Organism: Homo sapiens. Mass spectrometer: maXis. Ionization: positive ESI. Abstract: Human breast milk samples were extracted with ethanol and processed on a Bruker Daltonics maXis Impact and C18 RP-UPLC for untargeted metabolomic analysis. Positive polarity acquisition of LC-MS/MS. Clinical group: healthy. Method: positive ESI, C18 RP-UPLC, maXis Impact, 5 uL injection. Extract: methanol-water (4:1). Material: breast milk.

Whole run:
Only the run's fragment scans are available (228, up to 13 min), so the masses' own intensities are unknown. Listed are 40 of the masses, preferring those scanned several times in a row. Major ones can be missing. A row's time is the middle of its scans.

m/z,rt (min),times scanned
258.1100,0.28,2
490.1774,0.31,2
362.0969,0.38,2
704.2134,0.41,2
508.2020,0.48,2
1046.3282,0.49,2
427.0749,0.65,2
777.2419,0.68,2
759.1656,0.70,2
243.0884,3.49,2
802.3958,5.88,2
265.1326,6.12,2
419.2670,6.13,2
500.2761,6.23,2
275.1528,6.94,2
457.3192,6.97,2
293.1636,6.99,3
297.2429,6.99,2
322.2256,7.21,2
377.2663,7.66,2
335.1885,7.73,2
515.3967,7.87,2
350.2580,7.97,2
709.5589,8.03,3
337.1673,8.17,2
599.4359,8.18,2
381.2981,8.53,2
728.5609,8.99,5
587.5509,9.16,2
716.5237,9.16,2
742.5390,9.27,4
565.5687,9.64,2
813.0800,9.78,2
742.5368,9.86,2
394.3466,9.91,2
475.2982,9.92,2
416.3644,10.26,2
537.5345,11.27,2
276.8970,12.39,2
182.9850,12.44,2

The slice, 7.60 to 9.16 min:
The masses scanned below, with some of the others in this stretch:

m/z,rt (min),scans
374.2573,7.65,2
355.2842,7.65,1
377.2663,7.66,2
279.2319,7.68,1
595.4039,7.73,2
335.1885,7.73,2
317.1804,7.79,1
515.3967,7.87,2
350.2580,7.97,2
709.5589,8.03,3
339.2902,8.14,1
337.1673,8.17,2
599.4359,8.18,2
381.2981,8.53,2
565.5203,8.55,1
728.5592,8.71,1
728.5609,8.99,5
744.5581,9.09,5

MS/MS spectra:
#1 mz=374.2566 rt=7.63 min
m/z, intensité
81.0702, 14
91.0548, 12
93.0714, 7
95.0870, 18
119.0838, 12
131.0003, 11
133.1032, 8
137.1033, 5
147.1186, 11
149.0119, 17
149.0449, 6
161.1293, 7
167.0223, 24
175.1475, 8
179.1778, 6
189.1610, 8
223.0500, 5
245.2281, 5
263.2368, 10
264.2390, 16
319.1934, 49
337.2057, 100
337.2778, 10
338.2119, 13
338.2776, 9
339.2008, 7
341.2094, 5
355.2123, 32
Fragments with one fitting formula: 91.0548 C7H7+, 81.0702 C6H9+.

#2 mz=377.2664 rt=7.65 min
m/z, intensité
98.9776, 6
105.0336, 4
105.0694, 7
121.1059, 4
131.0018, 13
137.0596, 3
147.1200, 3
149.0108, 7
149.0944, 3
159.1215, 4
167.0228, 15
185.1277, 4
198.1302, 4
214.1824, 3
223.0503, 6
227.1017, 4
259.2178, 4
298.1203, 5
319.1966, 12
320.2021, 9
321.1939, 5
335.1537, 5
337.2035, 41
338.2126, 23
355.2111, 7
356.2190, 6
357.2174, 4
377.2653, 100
Tentative composition C21H38NaO4+. This ion alone may not settle the call. Some main peaks are unassigned, so the spectrum may be mixed.

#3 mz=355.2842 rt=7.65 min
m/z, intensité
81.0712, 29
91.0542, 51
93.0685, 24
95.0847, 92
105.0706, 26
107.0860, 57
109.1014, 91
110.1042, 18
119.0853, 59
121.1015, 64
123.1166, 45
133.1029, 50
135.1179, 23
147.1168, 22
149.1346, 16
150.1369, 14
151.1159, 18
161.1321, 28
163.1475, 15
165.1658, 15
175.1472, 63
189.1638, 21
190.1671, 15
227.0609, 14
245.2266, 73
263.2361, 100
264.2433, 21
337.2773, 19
C21H39O4+; most likely C21H38O4 as [M+H]+. No structure assigned.
Fragment ions:
- 91.0542 C7H7+
- 95.0847 C7H11+
- 105.0706 C8H9+
- 107.0860 C8H11+
- 109.1014 C8H13+
- 119.0853 C9H11+
- 121.1015 C9H13+
- 123.1166 C9H15+
- 135.1179 C10H15+
- 147.1168 C11H15+
- 161.1321 C12H17+
- 163.1475 C12H19+ loss of C9H20O4
- 189.1638 C14H21+
- 245.2266 C18H29+
- 263.2361 C18H31O+ loss of C3H8O3

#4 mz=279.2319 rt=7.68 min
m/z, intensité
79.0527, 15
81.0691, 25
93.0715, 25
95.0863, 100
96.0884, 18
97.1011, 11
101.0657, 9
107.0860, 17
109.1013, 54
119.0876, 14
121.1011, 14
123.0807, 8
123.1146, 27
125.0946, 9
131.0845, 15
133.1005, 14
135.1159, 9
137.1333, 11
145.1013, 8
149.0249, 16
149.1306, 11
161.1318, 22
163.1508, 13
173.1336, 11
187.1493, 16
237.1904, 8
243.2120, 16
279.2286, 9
The ion is C18H31O2+. This scan alone may not settle the call.
Fragment ions:
- 81.0691 C6H9+ loss of C12H22O2
- 95.0863 C7H11+ loss of C11H20O2
- 97.1011 C7H13+ loss of C11H18O2
- 107.0860 C8H11+ loss of C10H20O2
- 109.1013 C8H13+ loss of C10H18O2
- 121.1011 C9H13+ loss of C9H18O2
- 123.0807 C8H11O+ loss of C10H20O
- 133.1005 C10H13+ loss of C8H18O2
- 137.1333 C10H17+ loss of C8H14O2
- 145.1013 C11H13+
- 161.1318 C12H17+ loss of C6H14O2
- 243.2120 C18H27+ loss of 2 H2O

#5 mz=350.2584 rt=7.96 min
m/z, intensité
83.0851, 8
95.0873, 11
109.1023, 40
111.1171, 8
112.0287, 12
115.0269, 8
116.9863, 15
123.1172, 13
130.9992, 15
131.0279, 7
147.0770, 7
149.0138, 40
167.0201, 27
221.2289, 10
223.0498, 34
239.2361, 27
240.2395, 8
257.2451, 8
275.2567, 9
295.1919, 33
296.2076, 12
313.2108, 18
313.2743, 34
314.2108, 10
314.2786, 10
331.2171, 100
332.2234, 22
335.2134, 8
Fragments with one fitting formula: 123.1172 C9H15+, 111.1171 C8H15+, 83.0851 C6H11+.

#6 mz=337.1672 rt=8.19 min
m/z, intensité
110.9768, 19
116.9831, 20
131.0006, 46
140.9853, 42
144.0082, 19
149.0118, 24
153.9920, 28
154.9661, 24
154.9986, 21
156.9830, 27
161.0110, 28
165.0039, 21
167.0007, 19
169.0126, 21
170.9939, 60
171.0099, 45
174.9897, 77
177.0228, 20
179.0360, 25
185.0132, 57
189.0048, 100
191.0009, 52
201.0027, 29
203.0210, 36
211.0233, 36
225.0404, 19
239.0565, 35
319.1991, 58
Reads as metal adduct ion.

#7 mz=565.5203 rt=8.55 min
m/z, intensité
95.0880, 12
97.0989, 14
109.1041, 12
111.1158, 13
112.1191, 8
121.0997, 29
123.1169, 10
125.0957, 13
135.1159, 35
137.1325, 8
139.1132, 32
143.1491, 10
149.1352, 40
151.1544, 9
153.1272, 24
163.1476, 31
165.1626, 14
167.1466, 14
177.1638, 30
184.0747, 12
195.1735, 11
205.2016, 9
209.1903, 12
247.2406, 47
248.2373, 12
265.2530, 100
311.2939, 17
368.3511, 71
The ion is C36H69O4+. This scan alone may not settle the call.

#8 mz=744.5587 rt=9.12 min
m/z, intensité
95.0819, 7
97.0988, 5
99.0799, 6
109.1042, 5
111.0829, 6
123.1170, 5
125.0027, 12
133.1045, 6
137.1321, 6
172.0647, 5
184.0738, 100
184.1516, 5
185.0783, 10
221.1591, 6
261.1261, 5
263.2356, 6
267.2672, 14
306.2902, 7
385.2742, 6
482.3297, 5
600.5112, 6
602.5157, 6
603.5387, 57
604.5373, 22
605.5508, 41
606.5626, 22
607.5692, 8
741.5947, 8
Precursor loses C2H8NO4P to 603.5387. Fragments with one fitting formula: 137.1321 C10H17+, 123.1170 C9H15+.

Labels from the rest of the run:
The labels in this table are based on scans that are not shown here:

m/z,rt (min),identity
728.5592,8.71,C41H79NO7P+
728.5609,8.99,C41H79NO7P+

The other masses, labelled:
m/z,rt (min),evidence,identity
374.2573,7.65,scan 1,unknown
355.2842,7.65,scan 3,probably C21H38O4 [M+H]+
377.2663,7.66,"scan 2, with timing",probably [M+Na]+ of the molecule that gives 355.2842 (C21H38O4)
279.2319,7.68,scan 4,probably C18H31O2+
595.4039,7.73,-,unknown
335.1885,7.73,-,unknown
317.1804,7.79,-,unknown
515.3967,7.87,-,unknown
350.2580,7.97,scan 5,unknown
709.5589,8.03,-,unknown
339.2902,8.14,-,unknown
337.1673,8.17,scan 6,probably a metal adduct ion
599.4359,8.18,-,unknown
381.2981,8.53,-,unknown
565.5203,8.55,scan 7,probably C36H69O4+
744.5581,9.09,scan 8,unknown

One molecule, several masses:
- At 7.65 min, 2 masses probably come from one molecule, C21H38O4: 355.2842 [M+H]+ and 377.2663 [M+Na]+.